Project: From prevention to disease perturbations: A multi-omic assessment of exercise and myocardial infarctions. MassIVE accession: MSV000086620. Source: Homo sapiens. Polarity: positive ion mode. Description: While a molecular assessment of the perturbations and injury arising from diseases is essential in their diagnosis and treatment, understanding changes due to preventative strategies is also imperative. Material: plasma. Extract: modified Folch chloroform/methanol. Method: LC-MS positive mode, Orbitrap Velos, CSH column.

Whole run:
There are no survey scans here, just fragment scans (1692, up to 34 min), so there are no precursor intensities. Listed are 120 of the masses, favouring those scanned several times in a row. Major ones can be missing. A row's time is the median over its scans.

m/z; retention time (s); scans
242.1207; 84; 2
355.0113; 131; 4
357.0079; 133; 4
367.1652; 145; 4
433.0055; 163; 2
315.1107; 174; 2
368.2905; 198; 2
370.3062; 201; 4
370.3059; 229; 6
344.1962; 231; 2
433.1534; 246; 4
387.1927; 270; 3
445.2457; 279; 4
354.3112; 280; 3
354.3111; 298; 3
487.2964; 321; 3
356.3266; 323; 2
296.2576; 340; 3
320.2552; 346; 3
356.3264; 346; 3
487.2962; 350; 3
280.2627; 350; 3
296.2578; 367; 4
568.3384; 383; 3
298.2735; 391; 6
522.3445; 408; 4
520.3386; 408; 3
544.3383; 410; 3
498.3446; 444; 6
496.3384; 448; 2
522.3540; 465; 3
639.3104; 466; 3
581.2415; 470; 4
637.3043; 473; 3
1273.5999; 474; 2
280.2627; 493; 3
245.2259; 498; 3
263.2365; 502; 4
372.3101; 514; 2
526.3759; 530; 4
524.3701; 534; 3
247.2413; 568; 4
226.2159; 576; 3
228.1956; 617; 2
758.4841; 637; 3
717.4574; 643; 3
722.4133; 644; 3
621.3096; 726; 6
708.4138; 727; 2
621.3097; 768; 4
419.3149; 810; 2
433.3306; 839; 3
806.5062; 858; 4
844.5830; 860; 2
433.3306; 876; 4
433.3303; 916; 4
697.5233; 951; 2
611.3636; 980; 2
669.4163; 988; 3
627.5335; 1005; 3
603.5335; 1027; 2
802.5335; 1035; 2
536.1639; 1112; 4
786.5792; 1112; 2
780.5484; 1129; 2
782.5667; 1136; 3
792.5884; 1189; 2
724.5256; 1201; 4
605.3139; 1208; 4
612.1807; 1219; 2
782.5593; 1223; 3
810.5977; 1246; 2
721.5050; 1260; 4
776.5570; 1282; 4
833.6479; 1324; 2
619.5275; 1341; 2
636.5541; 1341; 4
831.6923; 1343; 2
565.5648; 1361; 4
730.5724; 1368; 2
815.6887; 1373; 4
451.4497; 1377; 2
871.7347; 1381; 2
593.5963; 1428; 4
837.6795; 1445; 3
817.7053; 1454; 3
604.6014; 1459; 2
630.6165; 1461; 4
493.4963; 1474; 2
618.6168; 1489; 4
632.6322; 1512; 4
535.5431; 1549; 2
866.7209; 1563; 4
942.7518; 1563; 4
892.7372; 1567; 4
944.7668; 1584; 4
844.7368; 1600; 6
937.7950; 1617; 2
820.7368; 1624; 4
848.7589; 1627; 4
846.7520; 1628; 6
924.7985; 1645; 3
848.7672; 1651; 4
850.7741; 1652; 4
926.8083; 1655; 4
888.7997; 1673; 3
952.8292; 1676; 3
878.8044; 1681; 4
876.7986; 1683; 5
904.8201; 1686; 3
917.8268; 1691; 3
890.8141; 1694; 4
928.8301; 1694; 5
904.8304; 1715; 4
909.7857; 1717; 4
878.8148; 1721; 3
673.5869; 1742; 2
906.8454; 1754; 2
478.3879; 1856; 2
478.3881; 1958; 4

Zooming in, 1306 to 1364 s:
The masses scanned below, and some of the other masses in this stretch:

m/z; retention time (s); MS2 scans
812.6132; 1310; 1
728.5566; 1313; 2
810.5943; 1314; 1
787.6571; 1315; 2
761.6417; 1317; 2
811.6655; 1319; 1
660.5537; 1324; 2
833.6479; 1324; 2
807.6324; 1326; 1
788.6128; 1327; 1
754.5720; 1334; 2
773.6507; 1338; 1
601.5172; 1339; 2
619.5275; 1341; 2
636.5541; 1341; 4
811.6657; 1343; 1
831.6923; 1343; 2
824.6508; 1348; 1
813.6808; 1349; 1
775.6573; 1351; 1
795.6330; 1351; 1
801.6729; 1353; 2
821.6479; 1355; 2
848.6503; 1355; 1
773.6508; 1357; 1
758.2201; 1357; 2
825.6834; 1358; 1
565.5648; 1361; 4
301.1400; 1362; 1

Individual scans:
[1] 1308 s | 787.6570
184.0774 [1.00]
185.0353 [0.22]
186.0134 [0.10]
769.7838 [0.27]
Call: Tentative composition C45H90N2O6P+. What was isolated is the M+2 isotope of that ion.

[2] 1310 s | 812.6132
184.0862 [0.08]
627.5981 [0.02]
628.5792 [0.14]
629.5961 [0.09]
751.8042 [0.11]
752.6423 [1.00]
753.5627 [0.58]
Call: Tentative composition C46H87NO8P+.

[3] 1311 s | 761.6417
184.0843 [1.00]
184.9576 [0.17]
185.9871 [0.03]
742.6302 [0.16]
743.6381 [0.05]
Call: Tentatively the lipid SM 38:1;O2 (C43H87N2O6P, [M+H]+). What was isolated is the M+2 isotope of that ion.

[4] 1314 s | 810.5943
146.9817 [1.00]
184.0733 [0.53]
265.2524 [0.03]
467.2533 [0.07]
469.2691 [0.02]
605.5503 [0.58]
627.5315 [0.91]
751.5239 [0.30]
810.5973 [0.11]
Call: Composition C44H86NNaO8P+; not identified further. This scan alone may not settle the call.
Annotated peaks:
- 146.9817 C2H5NaO4P+
- 467.2533 C23H41NaO6P+
- 605.5503 C39H73O4+
- 627.5315 C39H72NaO4+ loss of C5H14NO4P
- 751.5239 C41H77NaO8P+ loss of C3H9N
- 810.5973 precursor

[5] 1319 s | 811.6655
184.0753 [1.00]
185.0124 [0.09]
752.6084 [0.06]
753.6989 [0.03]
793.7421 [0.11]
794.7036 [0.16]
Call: Ion C47H92N2O6P+, likely [M+H]+ of C47H91N2O6P; structure open. This scan alone may not settle the call.
Annotated peaks:
- 184.0753 C12H10NO+

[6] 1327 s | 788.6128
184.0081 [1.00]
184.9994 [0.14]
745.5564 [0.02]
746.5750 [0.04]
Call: Tentative composition C44H87NO8P+. This scan alone may not settle the call.

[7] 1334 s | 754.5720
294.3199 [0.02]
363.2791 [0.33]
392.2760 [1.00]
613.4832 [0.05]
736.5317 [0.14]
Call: Tentative composition C43H81NO7P+. This scan alone may not settle the call.

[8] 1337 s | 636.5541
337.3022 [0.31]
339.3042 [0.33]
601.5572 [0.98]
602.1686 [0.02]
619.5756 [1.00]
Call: Reads as inorganic or metal-containing ion.

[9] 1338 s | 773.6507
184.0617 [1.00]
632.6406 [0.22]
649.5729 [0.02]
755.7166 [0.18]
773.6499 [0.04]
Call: Tentative composition C44H90N2O6P+. This scan alone may not settle the call.

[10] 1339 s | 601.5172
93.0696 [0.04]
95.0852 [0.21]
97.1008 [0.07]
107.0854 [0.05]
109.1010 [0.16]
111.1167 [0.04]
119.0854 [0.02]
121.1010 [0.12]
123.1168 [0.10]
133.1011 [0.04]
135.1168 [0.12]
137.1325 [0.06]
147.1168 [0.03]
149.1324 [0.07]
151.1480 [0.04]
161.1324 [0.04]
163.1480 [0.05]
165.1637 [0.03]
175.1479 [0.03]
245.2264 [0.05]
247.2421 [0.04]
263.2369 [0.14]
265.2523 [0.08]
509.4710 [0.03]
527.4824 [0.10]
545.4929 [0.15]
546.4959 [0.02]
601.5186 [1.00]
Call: Tentative composition C39H69O4+.
Annotated peaks:
- 93.0696 C7H9+
- 95.0852 C7H11+
- 97.1008 C7H13+
- 107.0854 C8H11+
- 109.1010 C8H13+
- 111.1167 C8H15+
- 119.0854 C9H11+
- 121.1010 C9H13+
- 123.1168 C9H15+
- 133.1011 C10H13+
- 135.1168 C10H15+
- 137.1325 C10H17+
- 147.1168 C11H15+
- 149.1324 C11H17+
- 151.1480 C11H19+
- 161.1324 C12H17+
- 163.1480 C12H19+
- 165.1637 C12H21+
- 175.1479 C13H19+
- 245.2264 C18H29+
- 247.2421 C18H31+
- 263.2369 C18H31O+
- 265.2523 C18H33O+
- 509.4710 C36H61O+ loss of C3H8O3
- 527.4824 C36H63O2+ loss of C3H6O2
- 545.4929 C36H65O3+ loss of C3H4O
- 601.5186 precursor

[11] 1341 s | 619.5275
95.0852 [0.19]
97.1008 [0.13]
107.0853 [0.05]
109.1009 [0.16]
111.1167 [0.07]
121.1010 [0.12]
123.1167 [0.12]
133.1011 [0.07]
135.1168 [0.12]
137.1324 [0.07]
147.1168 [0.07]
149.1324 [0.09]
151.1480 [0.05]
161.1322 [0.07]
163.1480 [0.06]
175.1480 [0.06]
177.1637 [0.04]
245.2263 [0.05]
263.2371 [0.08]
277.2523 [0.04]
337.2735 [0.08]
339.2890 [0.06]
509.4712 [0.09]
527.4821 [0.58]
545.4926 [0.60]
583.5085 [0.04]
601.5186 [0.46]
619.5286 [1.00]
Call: Ion C39H71O5+, likely [M+H]+ of C39H70O5; structure open.
Annotated peaks:
- 95.0852 C7H11+
- 97.1008 C7H13+
- 107.0853 C8H11+
- 109.1009 C8H13+
- 111.1167 C8H15+
- 121.1010 C9H13+
- 123.1167 C9H15+
- 133.1011 C10H13+
- 135.1168 C10H15+
- 137.1324 C10H17+
- 147.1168 C11H15+
- 149.1324 C11H17+
- 151.1480 C11H19+
- 161.1322 C12H17+
- 163.1480 C12H19+
- 175.1480 C13H19+
- 177.1637 C13H21+
- 245.2263 C18H29+
- 263.2371 C18H31O+
- 277.2523 C19H33O+
- 337.2735 C21H37O3+
- 339.2890 C21H39O3+
- 509.4712 C36H61O+
- 527.4821 C36H63O2+ loss of C3H8O3
- 545.4926 C36H65O3+ loss of C3H6O2
- 583.5085 C39H67O3+ loss of 2 H2O
- 601.5186 C39H69O4+ loss of H2O
- 619.5286 precursor

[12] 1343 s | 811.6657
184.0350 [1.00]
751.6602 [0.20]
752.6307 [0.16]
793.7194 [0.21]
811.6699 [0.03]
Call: Tentative composition C47H92N2O6P+. This scan alone may not settle the call.

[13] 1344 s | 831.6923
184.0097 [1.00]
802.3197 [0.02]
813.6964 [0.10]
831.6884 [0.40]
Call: Tentative composition C47H96N2O7P+. This scan alone may not settle the call.

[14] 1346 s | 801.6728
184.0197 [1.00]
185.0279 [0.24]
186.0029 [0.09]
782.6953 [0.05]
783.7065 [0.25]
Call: Tentative composition C46H92N2O6P+. What was isolated is the M+2 isotope of that ion.

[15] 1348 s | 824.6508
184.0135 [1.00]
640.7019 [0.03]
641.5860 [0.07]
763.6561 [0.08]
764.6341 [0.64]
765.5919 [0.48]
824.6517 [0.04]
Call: Ion C48H91NO7P+, likely [M+H]+ of C48H90NO7P; structure open. This scan alone may not settle the call.
Annotated peaks:
- 641.5860 C43H77O3+ loss of C5H14NO4P
- 764.6341 C46H87NO5P+ loss of C2H4O2
- 824.6517 precursor

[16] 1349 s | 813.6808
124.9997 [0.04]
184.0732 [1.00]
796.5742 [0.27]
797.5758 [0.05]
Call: Lipid: SM 42:2;O2 (C47H93N2O6P, [M+H]+). Sum composition; the individual chains are not resolved.
Annotated peaks:
- 184.0732 C5H15NO4P+

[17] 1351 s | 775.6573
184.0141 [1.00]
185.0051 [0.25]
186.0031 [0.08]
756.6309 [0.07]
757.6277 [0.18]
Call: Tentative composition C44H90N2O6P+. What was isolated is the M+2 isotope of that ion.

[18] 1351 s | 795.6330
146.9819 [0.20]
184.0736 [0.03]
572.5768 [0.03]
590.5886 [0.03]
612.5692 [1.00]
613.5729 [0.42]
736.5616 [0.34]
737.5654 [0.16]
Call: Ion C44H89N2NaO6P+, likely [M+Na]+ of C44H89N2O6P; structure open. Class: Sphingolipids.
Annotated peaks:
- 146.9819 C2H5NaO4P+
- 736.5616 C41H80NNaO6P+ loss of C3H9N

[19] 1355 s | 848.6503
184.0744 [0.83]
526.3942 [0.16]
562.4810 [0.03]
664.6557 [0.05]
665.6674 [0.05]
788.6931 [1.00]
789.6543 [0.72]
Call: Lipid: PC O-42:6 (C50H90NO7P, [M+H]+). Only the total of carbons and double bonds is known.
Annotated peaks:
- 789.6543 C49H90O5P+ loss of CHNO2

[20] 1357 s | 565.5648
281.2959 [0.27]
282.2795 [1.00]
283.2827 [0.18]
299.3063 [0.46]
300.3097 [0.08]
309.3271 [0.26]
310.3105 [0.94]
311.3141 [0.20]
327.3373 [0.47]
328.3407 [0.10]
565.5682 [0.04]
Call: [M+H]+ of C36H72N2O2; probably N-[2-(hexadecanoylamino)ethyl]octadecanamide, CCCCCCCCCCCCCCCCCC(=O)NCCNC(=O)CCCCCCCCCCCCCCC or a near isomer. Class: Fatty Acyls.
Annotated peaks:
- 281.2959 C18H37N2+
- 282.2795 C18H36NO+
- 299.3063 C18H39N2O+
- 309.3271 C20H41N2+
- 310.3105 C20H40NO+
- 327.3373 C20H43N2O+
- 565.5682 precursor

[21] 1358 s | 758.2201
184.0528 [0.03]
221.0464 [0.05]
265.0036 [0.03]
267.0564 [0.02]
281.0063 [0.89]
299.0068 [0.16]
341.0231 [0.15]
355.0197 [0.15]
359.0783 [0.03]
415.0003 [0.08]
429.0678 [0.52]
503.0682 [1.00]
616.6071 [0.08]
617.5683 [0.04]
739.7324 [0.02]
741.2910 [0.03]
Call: Reads as siloxane background ion. This scan alone may not settle the call.

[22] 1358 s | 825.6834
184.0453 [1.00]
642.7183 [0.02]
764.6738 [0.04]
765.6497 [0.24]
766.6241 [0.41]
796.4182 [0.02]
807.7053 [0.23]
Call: Composition C48H94N2O6P+; not identified further. This scan alone may not settle the call.

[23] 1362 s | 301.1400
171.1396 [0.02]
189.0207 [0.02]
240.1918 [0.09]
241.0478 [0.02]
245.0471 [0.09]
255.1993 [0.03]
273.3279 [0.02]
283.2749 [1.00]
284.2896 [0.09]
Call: Tentative composition C16H22NaO4+. This scan alone may not settle the call.

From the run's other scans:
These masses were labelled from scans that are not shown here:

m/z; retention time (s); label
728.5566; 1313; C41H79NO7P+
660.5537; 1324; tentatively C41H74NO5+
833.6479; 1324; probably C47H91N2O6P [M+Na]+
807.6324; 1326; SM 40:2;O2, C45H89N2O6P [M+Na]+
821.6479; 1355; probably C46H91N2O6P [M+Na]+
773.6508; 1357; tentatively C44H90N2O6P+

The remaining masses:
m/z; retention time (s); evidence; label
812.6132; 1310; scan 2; tentatively C46H87NO8P+
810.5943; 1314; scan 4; probably C44H86NNaO8P+
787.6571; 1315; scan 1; perhaps an isotope peak of C45H90N2O6P+
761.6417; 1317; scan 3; perhaps an isotope peak of C43H88N2O6P+
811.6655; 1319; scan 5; probably C47H91N2O6P [M+H]+
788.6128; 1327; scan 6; tentatively C44H87NO8P+
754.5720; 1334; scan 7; tentatively C43H81NO7P+
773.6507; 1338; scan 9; tentatively C44H90N2O6P+
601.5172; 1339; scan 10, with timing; probably [M+H-H2O]+ of the molecule that gives 619.5275 (C39H70O5)
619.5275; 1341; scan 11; probably C39H70O5 [M+H]+
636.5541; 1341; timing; probably [M+NH4]+ of the molecule that gives 619.5275 (C39H70O5)
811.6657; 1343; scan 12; tentatively C47H92N2O6P+
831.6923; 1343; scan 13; tentatively C47H96N2O7P+
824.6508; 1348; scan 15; probably C48H90NO7P [M+H]+
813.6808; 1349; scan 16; SM 42:2;O2, C47H93N2O6P [M+H]+
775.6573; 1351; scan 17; perhaps an isotope peak of C44H90N2O6P+
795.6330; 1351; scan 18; probably C44H89N2O6P [M+Na]+
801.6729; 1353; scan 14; perhaps an isotope peak of C46H92N2O6P+
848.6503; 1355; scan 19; PC O-42:6, C50H90NO7P [M+H]+
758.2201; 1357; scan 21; probably a siloxane background ion
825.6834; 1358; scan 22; probably C48H94N2O6P+
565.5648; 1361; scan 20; likely N-[2-(hexadecanoylamino)ethyl]octadecanamide or an isomer, C36H72N2O2 [M+H]+, usually a lab contaminant
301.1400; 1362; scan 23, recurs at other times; tentatively C16H22NaO4+ (perhaps background, or a peak's tail)

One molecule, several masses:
- At 1341 s, 3 masses probably come from one molecule, C39H70O5: 619.5275 [M+H]+, 636.5541 [M+NH4]+ and 601.5172 [M+H-H2O]+.